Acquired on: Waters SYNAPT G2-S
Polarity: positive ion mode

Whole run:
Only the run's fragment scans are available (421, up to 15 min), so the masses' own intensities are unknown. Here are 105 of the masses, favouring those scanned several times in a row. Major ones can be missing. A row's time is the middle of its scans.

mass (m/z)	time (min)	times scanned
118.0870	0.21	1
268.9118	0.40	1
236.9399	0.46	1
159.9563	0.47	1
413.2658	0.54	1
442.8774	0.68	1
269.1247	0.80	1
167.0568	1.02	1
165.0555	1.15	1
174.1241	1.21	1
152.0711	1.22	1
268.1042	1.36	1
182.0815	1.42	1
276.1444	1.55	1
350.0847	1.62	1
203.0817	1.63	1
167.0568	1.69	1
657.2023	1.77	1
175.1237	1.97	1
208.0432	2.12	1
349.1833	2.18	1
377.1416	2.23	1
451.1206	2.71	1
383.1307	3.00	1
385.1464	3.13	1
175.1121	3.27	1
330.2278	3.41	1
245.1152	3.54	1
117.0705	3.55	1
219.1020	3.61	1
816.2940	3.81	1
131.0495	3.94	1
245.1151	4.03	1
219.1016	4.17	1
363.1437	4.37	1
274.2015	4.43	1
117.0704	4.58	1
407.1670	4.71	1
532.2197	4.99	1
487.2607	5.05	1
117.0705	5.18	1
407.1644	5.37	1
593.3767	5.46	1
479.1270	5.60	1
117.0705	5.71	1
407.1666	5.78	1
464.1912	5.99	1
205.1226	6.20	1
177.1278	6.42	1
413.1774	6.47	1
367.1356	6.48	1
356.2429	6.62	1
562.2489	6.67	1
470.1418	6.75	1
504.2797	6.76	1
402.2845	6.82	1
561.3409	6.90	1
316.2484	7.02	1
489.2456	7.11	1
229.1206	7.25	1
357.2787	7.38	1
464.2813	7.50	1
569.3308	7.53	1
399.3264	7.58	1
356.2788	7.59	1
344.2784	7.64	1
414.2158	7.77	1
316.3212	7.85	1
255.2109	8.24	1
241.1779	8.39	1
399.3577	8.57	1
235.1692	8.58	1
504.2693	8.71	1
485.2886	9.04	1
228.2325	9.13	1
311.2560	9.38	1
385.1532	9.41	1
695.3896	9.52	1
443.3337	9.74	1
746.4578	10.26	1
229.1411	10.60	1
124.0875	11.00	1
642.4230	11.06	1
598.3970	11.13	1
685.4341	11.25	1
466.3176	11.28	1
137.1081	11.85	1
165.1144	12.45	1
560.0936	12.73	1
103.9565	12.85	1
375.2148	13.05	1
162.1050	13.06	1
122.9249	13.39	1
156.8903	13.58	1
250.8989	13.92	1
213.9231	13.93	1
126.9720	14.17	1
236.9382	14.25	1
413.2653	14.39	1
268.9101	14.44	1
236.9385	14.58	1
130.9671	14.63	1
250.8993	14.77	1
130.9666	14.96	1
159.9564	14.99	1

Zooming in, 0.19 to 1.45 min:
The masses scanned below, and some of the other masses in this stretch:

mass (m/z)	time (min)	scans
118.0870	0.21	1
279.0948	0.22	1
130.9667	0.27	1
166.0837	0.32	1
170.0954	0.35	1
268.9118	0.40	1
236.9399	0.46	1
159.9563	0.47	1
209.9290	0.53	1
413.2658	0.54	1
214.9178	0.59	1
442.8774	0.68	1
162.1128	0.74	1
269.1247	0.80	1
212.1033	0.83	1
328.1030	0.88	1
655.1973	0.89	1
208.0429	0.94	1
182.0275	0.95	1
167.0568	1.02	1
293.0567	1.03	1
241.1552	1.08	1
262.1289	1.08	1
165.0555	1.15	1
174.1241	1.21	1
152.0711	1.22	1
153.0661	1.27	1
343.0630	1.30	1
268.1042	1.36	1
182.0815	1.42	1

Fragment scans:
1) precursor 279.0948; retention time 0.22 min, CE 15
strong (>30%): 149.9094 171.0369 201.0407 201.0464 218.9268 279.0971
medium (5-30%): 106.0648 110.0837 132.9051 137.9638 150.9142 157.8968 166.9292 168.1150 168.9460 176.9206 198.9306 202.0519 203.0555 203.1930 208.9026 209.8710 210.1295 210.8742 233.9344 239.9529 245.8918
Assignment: The ion is C18H16OP+. This scan alone may not settle the call. Some main peaks are unassigned, so the spectrum may be mixed.

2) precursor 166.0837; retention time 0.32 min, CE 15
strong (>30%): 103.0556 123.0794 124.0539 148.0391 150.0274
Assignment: The ion is C7H13NNaO2+. Another ion of the same compound would help confirm this. Some main peaks are unassigned, so the spectrum may be mixed.

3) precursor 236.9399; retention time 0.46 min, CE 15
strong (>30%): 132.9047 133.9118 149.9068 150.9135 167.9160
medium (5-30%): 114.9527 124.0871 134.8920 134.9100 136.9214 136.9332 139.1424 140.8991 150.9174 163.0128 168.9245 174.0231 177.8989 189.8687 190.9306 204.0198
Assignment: Reads as inorganic or metal-containing ion. (p = 0.80)

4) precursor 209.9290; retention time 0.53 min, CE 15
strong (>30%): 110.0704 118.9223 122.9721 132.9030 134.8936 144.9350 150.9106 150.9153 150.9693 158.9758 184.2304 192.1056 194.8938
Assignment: Reads as inorganic or metal-containing ion. This scan alone may not settle the call. (p = 0.78) The spectrum may be mixed.

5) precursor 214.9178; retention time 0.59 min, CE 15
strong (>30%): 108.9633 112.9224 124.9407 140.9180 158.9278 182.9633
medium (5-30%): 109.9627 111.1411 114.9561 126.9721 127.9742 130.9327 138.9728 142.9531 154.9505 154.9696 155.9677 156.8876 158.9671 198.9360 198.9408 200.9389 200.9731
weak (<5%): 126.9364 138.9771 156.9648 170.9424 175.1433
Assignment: Reads as inorganic or metal-containing ion. (p = 0.80)

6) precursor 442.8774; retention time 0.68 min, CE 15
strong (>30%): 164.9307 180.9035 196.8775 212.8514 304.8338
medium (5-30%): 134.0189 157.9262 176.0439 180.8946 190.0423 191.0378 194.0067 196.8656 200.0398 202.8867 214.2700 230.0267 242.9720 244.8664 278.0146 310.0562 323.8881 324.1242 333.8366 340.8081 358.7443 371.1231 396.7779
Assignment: Reads as inorganic or metal-containing ion. This scan alone may not settle the call. (p = 0.78)

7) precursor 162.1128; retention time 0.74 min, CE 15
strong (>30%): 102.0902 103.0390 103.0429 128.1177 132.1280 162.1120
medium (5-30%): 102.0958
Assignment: Losses from the precursor: C3H9N to 103.0390. The ion is C7H16NO3+. This scan alone may not settle the call.

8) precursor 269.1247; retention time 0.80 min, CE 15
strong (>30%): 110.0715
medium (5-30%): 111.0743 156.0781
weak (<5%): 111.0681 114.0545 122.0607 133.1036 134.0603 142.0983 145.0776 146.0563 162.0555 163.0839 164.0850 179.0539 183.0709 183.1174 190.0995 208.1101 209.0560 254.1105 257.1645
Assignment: [M+H]+ of C11H16N4O4; probably N-Acetyl-L-carnosine, CC(=O)NCCC(=O)NC(Cc1cnc[nH]1)C(=O)O or a near isomer. (p = 0.73).
Ranked candidates for C11H16N4O4 [M+H]+: 23% N-Acetyl-L-carnosine, CC(=O)NCCC(=O)NC(Cc1cnc[nH]1)C(=O)O; 3% Histidylhydroxyproline, NC(Cc1c[nH]cn1)C(=O)N1CC(O)CC1C(=O)O; 74% other

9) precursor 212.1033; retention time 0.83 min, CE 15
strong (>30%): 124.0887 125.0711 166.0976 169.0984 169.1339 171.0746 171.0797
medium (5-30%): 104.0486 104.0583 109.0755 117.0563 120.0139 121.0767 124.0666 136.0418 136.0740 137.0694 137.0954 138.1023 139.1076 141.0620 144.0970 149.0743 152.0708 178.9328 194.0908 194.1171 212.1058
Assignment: Losses from the precursor: HNCO to 169.0984, CH2O2 to 166.0976, C2H2O3 to 138.1023. Assigned product ions: 169.0984 C8H13N2O2+, 166.0976 C8H12N3O+, 152.0708 C8H10NO2+, 125.0711 C6H9N2O+. Tentative composition C9H14N3O3+. (p = 0.82)

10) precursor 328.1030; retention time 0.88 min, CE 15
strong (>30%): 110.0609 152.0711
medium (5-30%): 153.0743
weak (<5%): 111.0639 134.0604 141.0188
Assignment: Losses from the precursor: C6H8O6 to 152.0711. Peaks explained: 152.0711 C8H10NO2+, 110.0609 C6H8NO+. Tentatively CC(=O)Nc1ccccc1OC1OC(C(=O)O)C(O)C(O)C1O or a related isomer (C14H17NO8, [M+H]+). (p = 0.52).
Ranked candidates for C14H17NO8 [M+H]+: 34% CC(=O)Nc1ccccc1OC1OC(C(=O)O)C(O)C(O)C1O; 11% Acetaminophen glucuronide, CC(=O)Nc1ccc(OC2OC(C(=O)O)C(O)C(O)C2O)cc1; 4% CC(=O)Nc1ccc(OC(=O)C2OC(O)C(O)C(O)C2O)cc1; 51% other

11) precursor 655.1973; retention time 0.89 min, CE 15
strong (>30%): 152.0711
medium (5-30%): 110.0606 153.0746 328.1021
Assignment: Appears at about the same time as scan 10, and together they fit one molecule, C14H17NO8, as [M+H]+ there and [2M+H]+ here. That would make the ion C28H35N2O16+.

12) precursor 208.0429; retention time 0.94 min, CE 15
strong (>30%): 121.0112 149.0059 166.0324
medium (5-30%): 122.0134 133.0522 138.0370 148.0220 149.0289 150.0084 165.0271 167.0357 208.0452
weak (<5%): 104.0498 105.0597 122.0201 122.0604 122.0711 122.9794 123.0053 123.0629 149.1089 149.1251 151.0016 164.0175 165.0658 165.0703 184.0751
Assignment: Peaks explained: 166.0324 C8H8NOS+, 149.0059 C8H5OS+, 148.0220 C8H6NS+, 138.0370 C7H8NS+, 122.0604 C7H8NO+, 121.0112 C7H5S+. The ion is C10H10NO2S+. (p = 0.98)

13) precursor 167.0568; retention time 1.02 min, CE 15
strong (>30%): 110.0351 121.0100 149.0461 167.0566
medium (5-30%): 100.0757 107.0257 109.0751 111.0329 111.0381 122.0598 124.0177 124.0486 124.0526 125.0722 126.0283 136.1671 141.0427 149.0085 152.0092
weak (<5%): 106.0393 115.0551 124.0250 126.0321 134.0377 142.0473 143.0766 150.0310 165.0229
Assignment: Losses from the precursor: H2O to 149.0461. Peaks explained: 149.0461 C6H5N4O+, 110.0351 C4H4N3O+, 106.0393 C5H4N3+. Tentative composition C6H7N4O2+. (p = 0.69).
Ranked candidates for C6H6N4O2 [M+H]+: 13% 1-Methylxanthine, Cn1c(=O)[nH]c2nc[nH]c2c1=O; 3% 9-methyl-6,7,8,9-tetrahydro-1H-purine-6,8-dione, Cn1c(=O)[nH]c2c(=O)[nH]cnc21; 3% 3-Methylxanthine, Cn1c(=O)[nH]c(=O)c2[nH]cnc21; 81% other

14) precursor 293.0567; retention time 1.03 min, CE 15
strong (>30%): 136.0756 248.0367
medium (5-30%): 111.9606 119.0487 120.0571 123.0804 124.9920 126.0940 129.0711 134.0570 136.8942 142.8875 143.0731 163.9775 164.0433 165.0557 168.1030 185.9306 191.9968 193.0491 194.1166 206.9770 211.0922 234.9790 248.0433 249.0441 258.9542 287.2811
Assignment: Losses from the precursor: CH3NO to 248.0367. Tentatively 3-(Cystein-S-yl)paracetamol, CC(=O)Nc1ccc(O)c(SCC(N)C(=O)O)c1 (C11H14N2O4S, [M+Na]+). (p = 0.67) Likely class: Carboxylic acids and derivatives. Another ion of the same compound would help confirm this.

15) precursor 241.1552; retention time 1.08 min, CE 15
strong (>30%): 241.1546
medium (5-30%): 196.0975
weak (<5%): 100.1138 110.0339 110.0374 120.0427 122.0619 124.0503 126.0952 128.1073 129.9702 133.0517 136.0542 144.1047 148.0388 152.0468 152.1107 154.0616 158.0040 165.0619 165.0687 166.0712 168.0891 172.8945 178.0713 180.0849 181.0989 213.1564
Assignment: Losses from the precursor: C2H7N to 196.0975. Tentative composition C12H21N2O3+. This scan alone may not settle the call.

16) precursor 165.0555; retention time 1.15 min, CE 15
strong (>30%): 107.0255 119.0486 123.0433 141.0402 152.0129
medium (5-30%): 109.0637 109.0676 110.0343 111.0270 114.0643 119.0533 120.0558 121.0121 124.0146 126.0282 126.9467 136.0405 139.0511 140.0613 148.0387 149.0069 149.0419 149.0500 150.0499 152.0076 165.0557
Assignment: Tentative composition C9H9O3+. This scan alone may not settle the call. Some main peaks are unassigned, so the spectrum may be mixed.

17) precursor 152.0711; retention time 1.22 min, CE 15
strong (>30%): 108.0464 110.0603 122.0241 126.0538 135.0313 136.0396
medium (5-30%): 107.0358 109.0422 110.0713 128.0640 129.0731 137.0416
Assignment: Losses from the precursor: C2H2O to 110.0603. Assigned product ions: 136.0396 C7H6NO2+, 126.0538 C6H8NO2+, 122.0241 C6H4NO2+, 110.0603 C6H8NO+. C8H10NO2+; most likely C8H9NO2 as [M+H]+. No structure assigned. (p = 0.83).
Ranked candidates for C8H9NO2 [M+H]+: 13% 1-(6-methoxy-3-pyridinyl)ethanone, COc1ccc(C(C)=O)cn1; 5% 5-acetyl-1-methylpyridin-2-one, CC(=O)c1ccc(=O)n(C)c1; 82% other

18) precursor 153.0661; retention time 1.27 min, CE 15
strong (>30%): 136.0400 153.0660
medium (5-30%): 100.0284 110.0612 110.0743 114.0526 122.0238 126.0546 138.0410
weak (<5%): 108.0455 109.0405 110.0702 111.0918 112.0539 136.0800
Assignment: Fragment formulas: 136.0400 C7H6NO2+, 126.0546 C6H8NO2+, 122.0238 C6H4NO2+, 110.0612 C6H8NO+, 109.0405 C5H5N2O+, 108.0455 C6H6NO+. C7H9N2O2+; most likely C7H8N2O2 as [M+H]+. No structure assigned. (p = 0.92).
Ranked candidates for C7H8N2O2 [M+H]+: 43% N1-Methyl-4-pyridone-3-carboxamide, Cn1ccc(=O)c(C(N)=O)c1; 5% 4,5-dimethyl-2-oxopyrrole-3-carboxamide, CC1=NC(=O)C(C(N)=O)=C1C; 52% other

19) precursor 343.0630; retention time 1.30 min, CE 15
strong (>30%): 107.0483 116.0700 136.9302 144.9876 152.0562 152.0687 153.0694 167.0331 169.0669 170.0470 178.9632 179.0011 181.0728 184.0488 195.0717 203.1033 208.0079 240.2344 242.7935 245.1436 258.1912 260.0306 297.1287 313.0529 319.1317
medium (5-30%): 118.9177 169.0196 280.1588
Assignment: Losses from the precursor: CH2O to 313.0529, C6H8O6 to 167.0331. Fragments with one fitting formula: 116.0700 C5H10NO2+.

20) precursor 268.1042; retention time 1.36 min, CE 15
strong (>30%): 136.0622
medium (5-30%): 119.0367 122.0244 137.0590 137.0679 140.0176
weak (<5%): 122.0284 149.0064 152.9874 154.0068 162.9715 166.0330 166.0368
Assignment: Losses from the precursor: C5H8O4 to 136.0622.

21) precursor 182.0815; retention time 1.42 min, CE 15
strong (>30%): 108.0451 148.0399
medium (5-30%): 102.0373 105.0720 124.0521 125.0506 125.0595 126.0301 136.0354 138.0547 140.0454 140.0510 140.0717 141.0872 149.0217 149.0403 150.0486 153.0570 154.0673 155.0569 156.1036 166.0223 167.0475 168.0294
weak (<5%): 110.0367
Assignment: Tentative composition C9H12NO3+. (p = 0.87)

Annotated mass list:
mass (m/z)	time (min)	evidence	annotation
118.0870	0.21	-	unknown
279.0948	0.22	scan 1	probably C18H16OP+ (the spectrum may be mixed)
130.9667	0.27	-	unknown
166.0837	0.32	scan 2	probably C7H13NNaO2+ (the spectrum may be mixed)
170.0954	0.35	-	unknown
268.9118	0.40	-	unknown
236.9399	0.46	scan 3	probably an inorganic or metal-containing ion
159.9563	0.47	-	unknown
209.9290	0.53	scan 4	probably an inorganic or metal-containing ion
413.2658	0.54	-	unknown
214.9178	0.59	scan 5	probably an inorganic or metal-containing ion
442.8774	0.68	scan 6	probably an inorganic or metal-containing ion
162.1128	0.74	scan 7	probably C7H16NO3+
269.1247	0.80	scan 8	likely N-Acetyl-L-carnosine or an isomer, C11H16N4O4 [M+H]+
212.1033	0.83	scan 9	tentatively C9H14N3O3+
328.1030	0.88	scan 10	tentatively CC(=O)Nc1ccccc1OC1OC(C(=O)O)C(O)C(O)C1O or an isomer, C14H17NO8 [M+H]+
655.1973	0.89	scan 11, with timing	probably [2M+H]+ of the molecule that gives 328.1030 (tentatively CC(=O)Nc1ccccc1OC1OC(C(=O)O)C(O)C(O)C1O or an isomer)
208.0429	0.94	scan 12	C10H10NO2S+
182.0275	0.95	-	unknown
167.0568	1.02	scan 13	tentatively C6H7N4O2+
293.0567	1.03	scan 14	tentatively 3-(Cystein-S-yl)paracetamol, C11H14N2O4S [M+Na]+
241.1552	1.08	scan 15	tentatively C12H21N2O3+
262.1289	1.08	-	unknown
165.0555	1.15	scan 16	tentatively C9H9O3+ (the spectrum may be mixed)
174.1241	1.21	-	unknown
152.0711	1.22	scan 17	probably C8H9NO2 [M+H]+
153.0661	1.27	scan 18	probably C7H8N2O2 [M+H]+
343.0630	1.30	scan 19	unknown
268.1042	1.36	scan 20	unknown
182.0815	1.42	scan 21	tentatively C9H12NO3+

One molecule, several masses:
- At 0.88 min, 2 masses probably come from one molecule, tentatively CC(=O)Nc1ccccc1OC1OC(C(=O)O)C(O)C(O)C1O or an isomer (C14H17NO8): 328.1030 [M+H]+ and 655.1973 [2M+H]+.